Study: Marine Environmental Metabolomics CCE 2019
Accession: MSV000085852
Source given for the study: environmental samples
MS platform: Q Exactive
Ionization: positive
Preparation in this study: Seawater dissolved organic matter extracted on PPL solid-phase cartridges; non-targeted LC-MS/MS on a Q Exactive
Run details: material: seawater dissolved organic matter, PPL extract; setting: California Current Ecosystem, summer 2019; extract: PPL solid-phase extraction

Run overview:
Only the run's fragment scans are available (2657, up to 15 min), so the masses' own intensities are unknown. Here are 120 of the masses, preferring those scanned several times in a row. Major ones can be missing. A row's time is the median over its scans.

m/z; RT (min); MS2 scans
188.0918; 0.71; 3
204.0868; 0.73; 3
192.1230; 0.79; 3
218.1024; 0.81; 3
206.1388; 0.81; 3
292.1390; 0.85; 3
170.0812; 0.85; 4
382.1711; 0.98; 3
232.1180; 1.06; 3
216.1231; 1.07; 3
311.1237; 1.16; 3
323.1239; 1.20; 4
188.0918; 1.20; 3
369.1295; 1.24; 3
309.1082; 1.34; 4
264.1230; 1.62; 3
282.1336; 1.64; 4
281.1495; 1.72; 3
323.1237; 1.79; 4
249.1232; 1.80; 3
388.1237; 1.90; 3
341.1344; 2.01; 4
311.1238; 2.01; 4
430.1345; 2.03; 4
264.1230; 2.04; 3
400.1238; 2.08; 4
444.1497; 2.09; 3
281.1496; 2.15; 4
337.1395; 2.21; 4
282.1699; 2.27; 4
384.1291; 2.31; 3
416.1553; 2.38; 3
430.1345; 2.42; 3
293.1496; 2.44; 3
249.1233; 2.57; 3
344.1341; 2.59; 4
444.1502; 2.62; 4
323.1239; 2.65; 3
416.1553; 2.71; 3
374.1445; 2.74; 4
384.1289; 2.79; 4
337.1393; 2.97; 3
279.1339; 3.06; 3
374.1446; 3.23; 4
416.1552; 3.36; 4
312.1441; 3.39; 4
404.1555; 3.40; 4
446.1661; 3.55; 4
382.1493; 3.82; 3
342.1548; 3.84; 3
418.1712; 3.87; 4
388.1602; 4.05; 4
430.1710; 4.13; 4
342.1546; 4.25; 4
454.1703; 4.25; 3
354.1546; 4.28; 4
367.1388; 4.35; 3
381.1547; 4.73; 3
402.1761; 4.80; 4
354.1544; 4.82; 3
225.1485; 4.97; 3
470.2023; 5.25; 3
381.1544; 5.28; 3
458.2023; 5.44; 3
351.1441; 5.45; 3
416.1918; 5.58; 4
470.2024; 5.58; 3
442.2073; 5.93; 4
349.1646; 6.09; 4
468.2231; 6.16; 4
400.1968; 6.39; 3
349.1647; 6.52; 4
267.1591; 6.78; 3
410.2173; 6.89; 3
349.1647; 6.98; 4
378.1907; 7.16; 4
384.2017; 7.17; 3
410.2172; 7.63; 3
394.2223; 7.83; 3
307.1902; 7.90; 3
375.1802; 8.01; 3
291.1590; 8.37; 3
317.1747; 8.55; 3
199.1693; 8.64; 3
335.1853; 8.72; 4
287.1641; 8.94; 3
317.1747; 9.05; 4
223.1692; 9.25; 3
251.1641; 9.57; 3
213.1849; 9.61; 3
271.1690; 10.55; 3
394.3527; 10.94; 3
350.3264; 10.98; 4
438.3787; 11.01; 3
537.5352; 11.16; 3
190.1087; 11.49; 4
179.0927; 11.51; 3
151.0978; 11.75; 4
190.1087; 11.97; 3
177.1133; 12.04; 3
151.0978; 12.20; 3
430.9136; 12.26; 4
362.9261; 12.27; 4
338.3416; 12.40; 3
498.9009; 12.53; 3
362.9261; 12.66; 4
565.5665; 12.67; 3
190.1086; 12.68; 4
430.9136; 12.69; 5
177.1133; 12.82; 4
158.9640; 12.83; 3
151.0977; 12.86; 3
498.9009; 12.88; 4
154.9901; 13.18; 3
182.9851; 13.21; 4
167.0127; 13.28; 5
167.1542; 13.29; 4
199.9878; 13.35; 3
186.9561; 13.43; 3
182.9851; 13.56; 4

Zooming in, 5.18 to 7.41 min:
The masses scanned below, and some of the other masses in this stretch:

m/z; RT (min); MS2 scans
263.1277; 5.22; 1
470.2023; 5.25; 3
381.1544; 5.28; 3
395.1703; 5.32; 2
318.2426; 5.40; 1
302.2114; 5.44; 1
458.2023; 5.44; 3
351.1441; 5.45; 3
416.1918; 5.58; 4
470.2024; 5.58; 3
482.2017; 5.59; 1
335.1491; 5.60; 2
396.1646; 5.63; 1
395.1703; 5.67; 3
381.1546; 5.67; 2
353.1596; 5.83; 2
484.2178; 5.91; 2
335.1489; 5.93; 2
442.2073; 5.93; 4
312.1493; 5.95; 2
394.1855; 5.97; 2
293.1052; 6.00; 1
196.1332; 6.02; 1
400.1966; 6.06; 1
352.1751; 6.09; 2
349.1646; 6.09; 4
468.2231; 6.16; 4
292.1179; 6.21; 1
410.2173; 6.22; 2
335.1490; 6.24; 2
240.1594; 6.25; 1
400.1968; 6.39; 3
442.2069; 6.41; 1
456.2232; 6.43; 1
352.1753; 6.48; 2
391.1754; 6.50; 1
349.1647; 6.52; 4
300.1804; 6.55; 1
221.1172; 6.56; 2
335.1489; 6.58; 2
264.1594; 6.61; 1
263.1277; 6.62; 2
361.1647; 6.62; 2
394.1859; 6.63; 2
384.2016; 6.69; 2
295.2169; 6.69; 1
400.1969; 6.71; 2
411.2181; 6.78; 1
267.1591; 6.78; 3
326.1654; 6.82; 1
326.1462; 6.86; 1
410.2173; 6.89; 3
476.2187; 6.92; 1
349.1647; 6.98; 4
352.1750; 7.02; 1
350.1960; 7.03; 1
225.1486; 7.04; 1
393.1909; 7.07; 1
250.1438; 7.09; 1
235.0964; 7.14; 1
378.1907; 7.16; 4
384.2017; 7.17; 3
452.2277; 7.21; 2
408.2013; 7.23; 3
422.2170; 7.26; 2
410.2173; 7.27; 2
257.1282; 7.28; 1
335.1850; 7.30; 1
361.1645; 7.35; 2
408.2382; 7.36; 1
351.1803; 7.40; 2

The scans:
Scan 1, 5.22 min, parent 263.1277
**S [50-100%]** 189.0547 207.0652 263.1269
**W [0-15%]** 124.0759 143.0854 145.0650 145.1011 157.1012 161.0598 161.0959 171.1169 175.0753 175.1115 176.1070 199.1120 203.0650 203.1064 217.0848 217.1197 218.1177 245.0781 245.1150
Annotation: Precursor loses C4H8 to 207.0652. Candidate ion formulas, none certain: C15H19O4+, score 0.94. Assuming C15H19O4+: peaks explained: 207.0652 C11H11O4+, 203.1064 C13H15O2+, 189.0547 C11H9O3+, 175.1115 C12H15O+, 161.0598 C10H9O2+.

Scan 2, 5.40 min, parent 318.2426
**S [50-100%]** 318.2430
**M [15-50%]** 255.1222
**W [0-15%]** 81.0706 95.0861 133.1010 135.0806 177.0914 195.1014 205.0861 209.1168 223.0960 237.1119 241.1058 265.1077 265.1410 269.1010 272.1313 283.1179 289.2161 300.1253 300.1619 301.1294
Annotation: Tentative composition C20H32NO2+.

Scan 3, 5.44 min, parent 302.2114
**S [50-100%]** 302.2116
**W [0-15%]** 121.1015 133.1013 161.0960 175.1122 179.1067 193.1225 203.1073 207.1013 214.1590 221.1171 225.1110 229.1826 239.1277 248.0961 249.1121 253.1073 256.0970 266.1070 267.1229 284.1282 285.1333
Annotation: By mass alone: 121.1015 C9H13+.

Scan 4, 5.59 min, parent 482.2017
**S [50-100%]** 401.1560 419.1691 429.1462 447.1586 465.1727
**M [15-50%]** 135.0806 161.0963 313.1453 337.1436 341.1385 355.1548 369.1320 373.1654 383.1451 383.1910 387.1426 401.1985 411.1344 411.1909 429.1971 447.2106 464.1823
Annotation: Ion formula C23H32NO10+; adduct and structure open.

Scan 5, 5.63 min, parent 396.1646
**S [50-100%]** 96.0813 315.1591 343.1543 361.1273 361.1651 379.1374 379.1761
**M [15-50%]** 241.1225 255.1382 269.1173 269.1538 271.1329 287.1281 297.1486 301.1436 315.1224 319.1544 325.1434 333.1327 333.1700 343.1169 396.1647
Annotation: Ion formula C19H26NO8+; adduct and structure open.

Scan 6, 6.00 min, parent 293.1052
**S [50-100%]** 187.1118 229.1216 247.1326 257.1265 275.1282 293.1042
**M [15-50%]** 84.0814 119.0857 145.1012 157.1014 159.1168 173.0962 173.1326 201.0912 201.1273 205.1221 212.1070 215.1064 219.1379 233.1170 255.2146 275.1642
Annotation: Likely calcium adduct ion: CaC12H19N3O3+. Confidence 0.51.

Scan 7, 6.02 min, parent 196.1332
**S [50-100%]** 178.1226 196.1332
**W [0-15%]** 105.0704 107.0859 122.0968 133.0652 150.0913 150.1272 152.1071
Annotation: Ion formula C11H18NO2+; adduct and structure open. Confidence 1.00.
Fragment ions: m/z 196.1332 precursor; m/z 178.1226 C11H16NO+ (loss of H2O); m/z 150.0913 C9H12NO+ (loss of C2H6O)

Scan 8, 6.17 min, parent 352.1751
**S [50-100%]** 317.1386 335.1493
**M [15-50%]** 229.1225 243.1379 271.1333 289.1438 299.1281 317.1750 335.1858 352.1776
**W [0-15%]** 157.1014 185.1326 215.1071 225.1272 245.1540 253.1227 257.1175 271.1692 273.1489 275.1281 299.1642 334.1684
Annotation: Ion formula C18H26NO6+; adduct and structure open. Confidence 1.00.
Fragment ions: m/z 352.1776 precursor; m/z 335.1493 C18H23O6+ (loss of NH3); m/z 317.1386 C18H21O5+ (loss of H2O + NH3); m/z 299.1281 C18H19O4+ (loss of 2 H2O + NH3); m/z 289.1438 C17H21O4+ (loss of CH5NO2); m/z 275.1281 C16H19O4+ (loss of C2H7NO2); m/z 273.1489 C17H21O3+ (loss of CH5NO3); m/z 271.1333 C17H19O3+; m/z 257.1175 C16H17O3+; m/z 253.1227 C17H17O2+; m/z 245.1540 C16H21O2+ (loss of C2H5NO4); m/z 243.1379 C16H19O2+ (loss of C2H7NO4); m/z 229.1225 C15H17O2+ (loss of C3H9NO4); m/z 225.1272 C16H17O+; m/z 215.1071 C14H15O2+ (loss of C4H11NO4); m/z 185.1326 C14H17+ (loss of C4H9NO6); m/z 157.1014 C12H13+ (loss of C6H13NO6)

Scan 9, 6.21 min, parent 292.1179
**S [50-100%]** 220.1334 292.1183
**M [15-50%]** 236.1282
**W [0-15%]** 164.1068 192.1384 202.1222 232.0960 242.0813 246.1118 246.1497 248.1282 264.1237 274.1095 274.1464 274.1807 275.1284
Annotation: Ion formula C15H18NO5+; adduct and structure open. Confidence 1.00.
Fragment ions: m/z 292.1183 precursor; m/z 248.1282 C14H18NO3+ (loss of CO2); m/z 236.1282 C13H18NO3+ (loss of C2O2); m/z 220.1334 C13H18NO2+ (loss of C2O3); m/z 192.1384 C12H18NO+ (loss of C3O4)

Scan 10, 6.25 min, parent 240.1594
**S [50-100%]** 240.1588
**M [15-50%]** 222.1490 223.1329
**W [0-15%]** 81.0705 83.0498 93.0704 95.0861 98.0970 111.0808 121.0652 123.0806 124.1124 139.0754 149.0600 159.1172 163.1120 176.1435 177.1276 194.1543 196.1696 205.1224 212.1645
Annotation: Ion formula C13H22NO3+; adduct and structure open. Confidence 1.00.
Fragment ions: m/z 240.1588 precursor; m/z 223.1329 C13H19O3+ (loss of NH3); m/z 222.1490 C13H20NO2+ (loss of H2O); m/z 212.1645 C12H22NO2+ (loss of CO); m/z 205.1224 C13H17O2+ (loss of H2O + NH3); m/z 196.1696 C12H22NO+ (loss of CO2); m/z 194.1543 C12H20NO+ (loss of CH2O2); m/z 177.1276 C12H17O+ (loss of CH5NO2); m/z 176.1435 C12H18N+ (loss of CH2O2 + H2O); m/z 163.1120 C11H15O+ (loss of C2H7NO2); m/z 159.1172 C12H15+; m/z 139.0754 C8H11O2+ (loss of C5H11NO); m/z 124.1124 C8H14N+ (loss of C5H8O3); m/z 123.0806 C8H11O+ (loss of C5H11NO2); m/z 121.0652 C8H9O+ (loss of C5H13NO2); m/z 111.0808 C7H11O+ (loss of C6H11NO2); m/z 98.0970 C6H12N+ (loss of C7H10O3); m/z 95.0861 C7H11+ (loss of C6H11NO3); m/z 93.0704 C7H9+ (loss of C6H13NO3); m/z 83.0498 C5H7O+ (loss of C8H15NO2); m/z 81.0705 C6H9+ (loss of C7H13NO3)

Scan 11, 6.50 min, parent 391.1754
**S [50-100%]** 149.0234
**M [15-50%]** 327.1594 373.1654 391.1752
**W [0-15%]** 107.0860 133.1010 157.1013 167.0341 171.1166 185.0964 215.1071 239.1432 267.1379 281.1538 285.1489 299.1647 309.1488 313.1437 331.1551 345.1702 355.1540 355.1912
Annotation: Ion formula C21H27O7+; adduct and structure open. Confidence 0.99.
Fragment ions: m/z 391.1752 precursor; m/z 373.1654 C21H25O6+ (loss of H2O); m/z 355.1540 C21H23O5+ (loss of 2 H2O); m/z 345.1702 C20H25O5+ (loss of CH2O2); m/z 331.1551 C19H23O5+ (loss of C2H4O2); m/z 327.1594 C20H23O4+ (loss of CH2O2 + H2O); m/z 313.1437 C19H21O4+ (loss of C2H6O3); m/z 309.1488 C20H21O3+; m/z 299.1647 C19H23O3+ (loss of C2H4O4); m/z 285.1489 C18H21O3+ (loss of C3H6O4); m/z 281.1538 C19H21O2+ (loss of C2H6O5); m/z 267.1379 C18H19O2+ (loss of C3H8O5); m/z 239.1432 C17H19O+ (loss of C4H8O6); m/z 215.1071 C14H15O2+ (loss of C7H12O5); m/z 185.0964 C13H13O+; m/z 171.1166 C13H15+; m/z 167.0341 C8H7O4+; m/z 157.1013 C12H13+; m/z 149.0234 C8H5O3+; m/z 107.0860 C8H11+

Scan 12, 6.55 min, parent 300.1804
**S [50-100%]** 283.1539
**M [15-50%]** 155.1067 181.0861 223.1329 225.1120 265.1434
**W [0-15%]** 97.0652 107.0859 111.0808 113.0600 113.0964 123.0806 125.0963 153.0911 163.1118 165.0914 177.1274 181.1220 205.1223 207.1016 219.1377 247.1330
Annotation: C15H26NO5+; most likely C15H22O5 as [M+NH4]+. No structure assigned. Confidence 0.99.
Fragment ions: m/z 283.1539 C15H23O5+ (loss of NH3); m/z 265.1434 C15H21O4+ (loss of H2O + NH3); m/z 247.1330 C15H19O3+ (loss of 2 H2O + NH3); m/z 225.1120 C12H17O4+ (loss of C3H9NO); m/z 223.1329 C13H19O3+ (loss of C2H7NO2); m/z 219.1377 C14H19O2+; m/z 207.1016 C12H15O3+; m/z 205.1223 C13H17O2+; m/z 181.1220 C11H17O2+ (loss of C4H9NO3); m/z 181.0861 C10H13O3+ (loss of C5H13NO2); m/z 165.0914 C10H13O2+ (loss of C5H13NO3); m/z 163.1118 C11H15O+ (loss of C4H11NO4); m/z 155.1067 C9H15O2+ (loss of C6H11NO3); m/z 153.0911 C9H13O2+ (loss of C6H13NO3); m/z 125.0963 C8H13O+ (loss of C7H13NO4); m/z 123.0806 C8H11O+ (loss of C7H15NO4); m/z 113.0964 C7H13O+ (loss of C8H13NO4); m/z 113.0600 C6H9O2+ (loss of C9H17NO3); m/z 111.0808 C7H11O+ (loss of C8H15NO4); m/z 107.0859 C8H11+ (loss of C7H15NO5); m/z 97.0652 C6H9O+

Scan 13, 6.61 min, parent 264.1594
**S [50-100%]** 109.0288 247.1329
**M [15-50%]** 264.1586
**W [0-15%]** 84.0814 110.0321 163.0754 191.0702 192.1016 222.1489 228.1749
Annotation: Ion formula C15H22NO3+; adduct and structure open. Confidence 0.99.
Fragment ions: m/z 264.1586 precursor; m/z 247.1329 C15H19O3+ (loss of NH3); m/z 163.0754 C10H11O2+ (loss of C5H11NO); m/z 109.0288 C6H5O2+ (loss of C9H17NO)

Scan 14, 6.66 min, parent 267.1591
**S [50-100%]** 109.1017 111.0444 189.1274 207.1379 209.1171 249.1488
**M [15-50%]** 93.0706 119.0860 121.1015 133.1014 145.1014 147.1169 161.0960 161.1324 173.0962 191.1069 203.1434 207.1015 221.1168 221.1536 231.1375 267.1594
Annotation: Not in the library, but it fragments like parthenolide (C=C1C(=O)OC2C1CCC(C)=CCCC1(C)OC21) offset by +18.0106 = +H2O. That gives C15H23O4+. The link is tentative.
Fragment ions: m/z 267.1594 precursor; m/z 249.1488 C15H21O3+ (loss of H2O); m/z 221.1536 C14H21O2+ (loss of CH2O2); m/z 209.1171 C12H17O3+ (loss of C3H6O); m/z 207.1379 C13H19O2+ (loss of C2H4O2); m/z 207.1015 C12H15O3+ (loss of C3H8O); m/z 203.1434 C14H19O+ (loss of CH2O2 + H2O); m/z 191.1069 C12H15O2+ (loss of C3H8O2); m/z 189.1274 C13H17O+ (loss of C2H6O3); m/z 173.0962 C12H13O+; m/z 161.1324 C12H17+ (loss of C3H6O4); m/z 161.0960 C11H13O+ (loss of C4H10O3); m/z 147.1169 C11H15+ (loss of C4H8O4); m/z 121.1015 C9H13+ (loss of C6H10O4); m/z 119.0860 C9H11+ (loss of C6H12O4); m/z 109.1017 C8H13+ (loss of C7H10O4); m/z 93.0706 C7H9+ (loss of C8H14O4)

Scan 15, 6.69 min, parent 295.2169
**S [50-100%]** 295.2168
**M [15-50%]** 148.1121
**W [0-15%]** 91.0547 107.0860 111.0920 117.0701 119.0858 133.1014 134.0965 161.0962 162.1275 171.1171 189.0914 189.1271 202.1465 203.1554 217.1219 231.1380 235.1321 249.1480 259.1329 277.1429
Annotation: Ion formula C20H27N2+; adduct and structure open. Confidence 0.99.
Fragment ions: m/z 295.2168 precursor; m/z 203.1554 C13H19N2+ (loss of C7H8); m/z 202.1465 C13H18N2+•; m/z 162.1275 C11H16N+ (loss of C9H11N); m/z 148.1121 C10H14N+ (loss of C10H13N); m/z 134.0965 C9H12N+ (loss of C11H15N); m/z 119.0858 C9H11+ (loss of C11H16N2); m/z 117.0701 C9H9+ (loss of C11H18N2); m/z 111.0920 C6H11N2+ (loss of C14H16); m/z 91.0547 C7H7+

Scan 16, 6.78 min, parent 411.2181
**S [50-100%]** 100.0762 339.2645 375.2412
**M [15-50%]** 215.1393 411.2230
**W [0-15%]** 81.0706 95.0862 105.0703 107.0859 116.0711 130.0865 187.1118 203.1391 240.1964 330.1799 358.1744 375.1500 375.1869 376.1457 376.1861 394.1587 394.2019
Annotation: By mass alone: 130.0865 C6H12NO2+, 100.0762 C5H10NO+, 81.0706 C6H9+.

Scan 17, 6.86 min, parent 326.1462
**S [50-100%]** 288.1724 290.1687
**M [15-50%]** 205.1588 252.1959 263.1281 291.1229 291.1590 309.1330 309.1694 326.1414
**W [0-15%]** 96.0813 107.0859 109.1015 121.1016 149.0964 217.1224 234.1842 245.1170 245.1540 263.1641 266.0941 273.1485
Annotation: By mass alone: 149.0964 C10H13O+, 121.1016 C9H13+, 109.1015 C8H13+, 107.0859 C8H11+, 96.0813 C6H10N+.

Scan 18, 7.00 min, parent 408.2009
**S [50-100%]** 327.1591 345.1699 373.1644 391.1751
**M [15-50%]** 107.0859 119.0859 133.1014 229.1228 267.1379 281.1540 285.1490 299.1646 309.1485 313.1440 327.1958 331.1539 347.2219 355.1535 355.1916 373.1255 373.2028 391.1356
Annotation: C21H30NO7+; most likely C21H26O7 as [M+NH4]+. No structure assigned. Confidence 0.93.
Fragment ions: m/z 391.1751 C21H27O7+ (loss of NH3); m/z 373.1644 C21H25O6+ (loss of H2O + NH3); m/z 345.1699 C20H25O5+ (loss of CH5NO2); m/z 331.1539 C19H23O5+ (loss of C2H7NO2); m/z 327.1591 C20H23O4+; m/z 313.1440 C19H21O4+; m/z 309.1485 C20H21O3+; m/z 299.1646 C19H23O3+ (loss of C2H7NO4); m/z 285.1490 C18H21O3+ (loss of C3H9NO4); m/z 281.1540 C19H21O2+; m/z 267.1379 C18H19O2+; m/z 229.1228 C15H17O2+ (loss of C6H13NO5); m/z 119.0859 C9H11+; m/z 107.0859 C8H11+

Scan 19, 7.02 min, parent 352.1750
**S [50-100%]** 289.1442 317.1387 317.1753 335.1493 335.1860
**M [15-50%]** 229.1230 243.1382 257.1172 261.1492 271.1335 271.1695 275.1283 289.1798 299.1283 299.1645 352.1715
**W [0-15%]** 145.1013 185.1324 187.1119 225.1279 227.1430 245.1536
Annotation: C18H26NO6+; most likely C18H22O6 as [M+NH4]+. No structure assigned. Confidence 0.99.
Fragment ions: m/z 335.1493 C18H23O6+ (loss of NH3); m/z 317.1387 C18H21O5+ (loss of H2O + NH3); m/z 299.1283 C18H19O4+ (loss of 2 H2O + NH3); m/z 289.1442 C17H21O4+ (loss of CH5NO2); m/z 275.1283 C16H19O4+ (loss of C2H7NO2); m/z 271.1335 C17H19O3+; m/z 261.1492 C16H21O3+ (loss of C2H5NO3); m/z 257.1172 C16H17O3+; m/z 245.1536 C16H21O2+ (loss of C2H5NO4); m/z 243.1382 C16H19O2+ (loss of C2H7NO4); m/z 229.1230 C15H17O2+ (loss of C3H9NO4); m/z 227.1430 C16H19O+ (loss of C2H7NO5); m/z 225.1279 C16H17O+; m/z 187.1119 C13H15O+ (loss of C5H11NO5); m/z 185.1324 C14H17+ (loss of C4H9NO6)

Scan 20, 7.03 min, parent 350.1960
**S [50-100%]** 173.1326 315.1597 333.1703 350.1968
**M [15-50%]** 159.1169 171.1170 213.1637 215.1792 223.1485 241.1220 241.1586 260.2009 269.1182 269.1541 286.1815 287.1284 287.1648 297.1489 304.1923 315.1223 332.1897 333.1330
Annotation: Ion formula C19H28NO5+; adduct and structure open. Confidence 0.99.
Fragment ions: m/z 350.1968 precursor; m/z 333.1703 C19H25O5+ (loss of NH3); m/z 315.1597 C19H23O4+ (loss of H2O + NH3); m/z 304.1923 C18H26NO3+ (loss of CH2O2); m/z 297.1489 C19H21O3+ (loss of 2 H2O + NH3); m/z 287.1648 C18H23O3+ (loss of CH5NO2); m/z 287.1284 C17H19O4+; m/z 286.1815 C18H24NO2+ (loss of CH2O2 + H2O); m/z 269.1541 C18H21O2+; m/z 269.1182 C17H17O3+; m/z 260.2009 C17H26NO+ (loss of C2H2O4); m/z 241.1586 C17H21O+ (loss of C2H7NO4); m/z 223.1485 C17H19+; m/z 215.1792 C16H23+ (loss of C3H5NO5); m/z 213.1637 C16H21+ (loss of C3H7NO5); m/z 173.1326 C13H17+ (loss of C6H11NO5); m/z 171.1170 C13H15+ (loss of C6H13NO5); m/z 159.1169 C12H15+ (loss of C7H13NO5)

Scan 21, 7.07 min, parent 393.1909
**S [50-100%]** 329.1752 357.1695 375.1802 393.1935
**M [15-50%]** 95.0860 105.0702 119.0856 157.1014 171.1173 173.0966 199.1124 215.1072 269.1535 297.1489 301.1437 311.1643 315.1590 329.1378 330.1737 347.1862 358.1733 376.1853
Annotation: C21H29O7+; most likely C21H28O7 as [M+H]+. No structure assigned. Confidence 0.87.
Fragment ions: m/z 393.1935 precursor; m/z 375.1802 C21H27O6+ (loss of H2O); m/z 357.1695 C21H25O5+ (loss of 2 H2O); m/z 347.1862 C20H27O5+ (loss of CH2O2); m/z 329.1752 C20H25O4+ (loss of CH2O2 + H2O); m/z 315.1590 C19H23O4+ (loss of C2H6O3); m/z 311.1643 C20H23O3+; m/z 301.1437 C18H21O4+ (loss of C3H8O3); m/z 297.1489 C19H21O3+; m/z 269.1535 C18H21O2+ (loss of C3H8O5); m/z 215.1072 C14H15O2+ (loss of C7H14O5); m/z 199.1124 C14H15O+ (loss of C7H14O6); m/z 173.0966 C12H13O+; m/z 171.1173 C13H15+; m/z 157.1014 C12H13+; m/z 119.0856 C9H11+; m/z 105.0702 C8H9+; m/z 95.0860 C7H11+

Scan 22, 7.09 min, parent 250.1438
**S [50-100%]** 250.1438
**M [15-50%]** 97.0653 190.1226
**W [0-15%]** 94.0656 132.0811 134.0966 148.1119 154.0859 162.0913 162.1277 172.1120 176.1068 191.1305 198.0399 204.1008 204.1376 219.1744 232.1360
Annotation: Ion formula C14H20NO3+; adduct and structure open. Confidence 1.00.
Fragment ions: m/z 250.1438 precursor; m/z 191.1305 C12H17NO+•; m/z 190.1226 C12H16NO+ (loss of C2H4O2); m/z 176.1068 C11H14NO+ (loss of C3H6O2); m/z 172.1120 C12H14N+ (loss of C2H6O3); m/z 162.1277 C11H16N+ (loss of C3H4O3); m/z 162.0913 C10H12NO+ (loss of C4H8O2); m/z 148.1119 C10H14N+ (loss of C4H6O3); m/z 134.0966 C9H12N+ (loss of C5H8O3); m/z 97.0653 C6H9O+ (loss of C8H11NO2); m/z 94.0656 C6H8N+ (loss of C8H12O3)

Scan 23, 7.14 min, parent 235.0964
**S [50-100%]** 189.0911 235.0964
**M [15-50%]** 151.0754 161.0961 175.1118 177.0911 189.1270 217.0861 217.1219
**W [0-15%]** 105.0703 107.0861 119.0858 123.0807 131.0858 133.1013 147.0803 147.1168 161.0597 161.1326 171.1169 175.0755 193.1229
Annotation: C13H15O4+; most likely C13H14O4 as [M+H]+. No structure assigned. Confidence 0.84.
Fragment ions: m/z 235.0964 precursor; m/z 217.0861 C13H13O3+ (loss of H2O); m/z 189.0911 C12H13O2+ (loss of CH2O2); m/z 177.0911 C11H13O2+ (loss of C2H2O2); m/z 175.0755 C11H11O2+ (loss of C2H4O2); m/z 161.0961 C11H13O+ (loss of C2H2O3); m/z 161.0597 C10H9O2+ (loss of C3H6O2); m/z 151.0754 C9H11O2+ (loss of C4H4O2); m/z 147.1168 C11H15+ (loss of C2O4); m/z 147.0803 C10H11O+ (loss of C3H4O3); m/z 131.0858 C10H11+ (loss of C3H4O4); m/z 123.0807 C8H11O+ (loss of C5H4O3); m/z 119.0858 C9H11+ (loss of C4H4O4); m/z 107.0861 C8H11+ (loss of C5H4O4); m/z 105.0703 C8H9+ (loss of C5H6O4)

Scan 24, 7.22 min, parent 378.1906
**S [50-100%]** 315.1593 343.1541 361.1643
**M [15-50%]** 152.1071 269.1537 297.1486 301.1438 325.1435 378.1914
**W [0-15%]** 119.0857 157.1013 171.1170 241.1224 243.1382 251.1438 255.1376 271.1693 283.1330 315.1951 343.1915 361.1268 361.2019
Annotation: Ion formula C20H28NO6+; adduct and structure open. Confidence 1.00.
Fragment ions: m/z 378.1914 precursor; m/z 361.1643 C20H25O6+ (loss of NH3); m/z 343.1541 C20H23O5+ (loss of H2O + NH3); m/z 325.1435 C20H21O4+ (loss of 2 H2O + NH3); m/z 315.1593 C19H23O4+ (loss of CH5NO2); m/z 301.1438 C18H21O4+ (loss of C2H7NO2); m/z 297.1486 C19H21O3+; m/z 283.1330 C18H19O3+; m/z 271.1693 C18H23O2+ (loss of C2H5NO4); m/z 269.1537 C18H21O2+ (loss of C2H7NO4); m/z 251.1438 C18H19O+; m/z 243.1382 C16H19O2+ (loss of C4H9NO4); m/z 241.1224 C16H17O2+ (loss of C4H11NO4); m/z 171.1170 C13H15+; m/z 157.1013 C12H13+; m/z 152.1071 C9H14NO+; m/z 119.0857 C9H11+

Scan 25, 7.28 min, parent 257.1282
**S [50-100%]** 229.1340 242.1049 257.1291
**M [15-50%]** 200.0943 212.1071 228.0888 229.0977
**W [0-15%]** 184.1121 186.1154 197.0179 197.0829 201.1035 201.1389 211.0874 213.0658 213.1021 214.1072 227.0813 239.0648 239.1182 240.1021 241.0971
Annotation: Ion formula C15H17N2O2+; adduct and structure open. Confidence 1.00.
Fragment ions: m/z 257.1291 precursor; m/z 242.1049 C14H14N2O2+•; m/z 241.0971 C14H13N2O2+ (loss of CH4); m/z 240.1021 C15H14NO2+ (loss of NH3); m/z 239.1182 C15H15N2O+ (loss of H2O); m/z 229.1340 C14H17N2O+ (loss of CO); m/z 229.0977 C13H13N2O2+ (loss of C2H4); m/z 227.0813 C13H11N2O2+ (loss of C2H6); m/z 213.1021 C13H13N2O+ (loss of C2H4O); m/z 213.0658 C12H9N2O2+ (loss of C3H8); m/z 212.1071 C14H14NO+ (loss of CH3NO); m/z 211.0874 C13H11N2O+ (loss of C2H6O); m/z 201.1389 C13H17N2+ (loss of C2O2); m/z 201.1035 C12H13N2O+ (loss of C3H4O); m/z 200.0943 C12H12N2O+•; m/z 184.1121 C13H14N+ (loss of C2H3NO2)

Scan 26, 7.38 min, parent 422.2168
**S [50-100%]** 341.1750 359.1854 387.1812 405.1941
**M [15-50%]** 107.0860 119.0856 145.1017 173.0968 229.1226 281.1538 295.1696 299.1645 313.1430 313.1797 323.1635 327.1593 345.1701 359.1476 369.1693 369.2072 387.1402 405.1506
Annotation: C22H32NO7+; most likely C22H28O7 as [M+NH4]+. No structure assigned. Confidence 0.96.
Fragment ions: m/z 387.1812 C22H27O6+ (loss of H2O + NH3); m/z 359.1854 C21H27O5+ (loss of CH5NO2); m/z 345.1701 C20H25O5+ (loss of C2H7NO2); m/z 341.1750 C21H25O4+; m/z 327.1593 C20H23O4+; m/z 313.1797 C20H25O3+ (loss of C2H7NO4); m/z 299.1645 C19H23O3+ (loss of C3H9NO4); m/z 295.1696 C20H23O2+; m/z 281.1538 C19H21O2+; m/z 229.1226 C15H17O2+ (loss of C7H15NO5); m/z 173.0968 C12H13O+; m/z 119.0856 C9H11+; m/z 107.0860 C8H11+

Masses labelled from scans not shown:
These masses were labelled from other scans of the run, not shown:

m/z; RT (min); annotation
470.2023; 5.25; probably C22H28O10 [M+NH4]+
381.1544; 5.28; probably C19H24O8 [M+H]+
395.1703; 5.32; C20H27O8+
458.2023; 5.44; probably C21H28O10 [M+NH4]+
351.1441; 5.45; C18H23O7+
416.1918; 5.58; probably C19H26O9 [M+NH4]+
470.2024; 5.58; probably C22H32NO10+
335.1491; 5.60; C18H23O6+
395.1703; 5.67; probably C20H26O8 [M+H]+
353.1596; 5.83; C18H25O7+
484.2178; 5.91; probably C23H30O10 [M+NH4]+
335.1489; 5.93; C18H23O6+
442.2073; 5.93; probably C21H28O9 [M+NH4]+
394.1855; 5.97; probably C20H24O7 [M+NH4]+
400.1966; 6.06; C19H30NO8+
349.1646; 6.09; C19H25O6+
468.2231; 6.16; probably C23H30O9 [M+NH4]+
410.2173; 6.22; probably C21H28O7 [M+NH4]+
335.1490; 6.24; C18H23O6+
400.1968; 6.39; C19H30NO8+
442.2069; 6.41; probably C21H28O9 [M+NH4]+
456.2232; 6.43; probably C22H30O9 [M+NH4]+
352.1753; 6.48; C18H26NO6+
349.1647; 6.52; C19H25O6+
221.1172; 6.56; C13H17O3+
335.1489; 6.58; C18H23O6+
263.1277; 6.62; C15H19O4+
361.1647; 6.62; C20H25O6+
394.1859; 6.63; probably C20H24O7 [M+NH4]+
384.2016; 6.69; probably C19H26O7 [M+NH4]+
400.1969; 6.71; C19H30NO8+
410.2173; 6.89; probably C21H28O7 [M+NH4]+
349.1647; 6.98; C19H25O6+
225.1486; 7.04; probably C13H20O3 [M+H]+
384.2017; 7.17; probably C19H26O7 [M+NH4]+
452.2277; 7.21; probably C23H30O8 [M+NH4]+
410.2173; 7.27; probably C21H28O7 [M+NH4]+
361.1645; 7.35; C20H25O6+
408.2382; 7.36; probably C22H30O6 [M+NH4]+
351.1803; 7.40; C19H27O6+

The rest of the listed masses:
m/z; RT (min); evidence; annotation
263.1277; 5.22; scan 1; no label
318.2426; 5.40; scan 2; tentatively C20H32NO2+
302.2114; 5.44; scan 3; no label
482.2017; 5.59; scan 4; probably C23H32NO10+
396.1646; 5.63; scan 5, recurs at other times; probably C19H26NO8+ (perhaps background, or a peak's tail)
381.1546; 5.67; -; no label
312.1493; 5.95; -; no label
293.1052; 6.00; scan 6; probably a calcium adduct ion
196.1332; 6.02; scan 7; C11H18NO2+
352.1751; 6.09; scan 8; C18H26NO6+
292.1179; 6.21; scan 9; C15H18NO5+
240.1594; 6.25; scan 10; C13H22NO3+
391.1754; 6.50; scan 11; C21H27O7+
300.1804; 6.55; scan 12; probably C15H22O5 [M+NH4]+
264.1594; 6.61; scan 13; C15H22NO3+
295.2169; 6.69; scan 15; C20H27N2+
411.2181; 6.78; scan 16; no label
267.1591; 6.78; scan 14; C15H23O4+
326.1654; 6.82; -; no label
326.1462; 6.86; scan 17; no label
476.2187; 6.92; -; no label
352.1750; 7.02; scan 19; probably C18H22O6 [M+NH4]+
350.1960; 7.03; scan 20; C19H28NO5+
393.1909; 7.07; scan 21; probably C21H28O7 [M+H]+
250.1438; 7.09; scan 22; C14H20NO3+
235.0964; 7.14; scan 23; probably C13H14O4 [M+H]+
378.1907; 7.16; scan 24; C20H28NO6+
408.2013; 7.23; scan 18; probably C21H26O7 [M+NH4]+
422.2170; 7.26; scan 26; probably C22H28O7 [M+NH4]+
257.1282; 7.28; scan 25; C15H17N2O2+
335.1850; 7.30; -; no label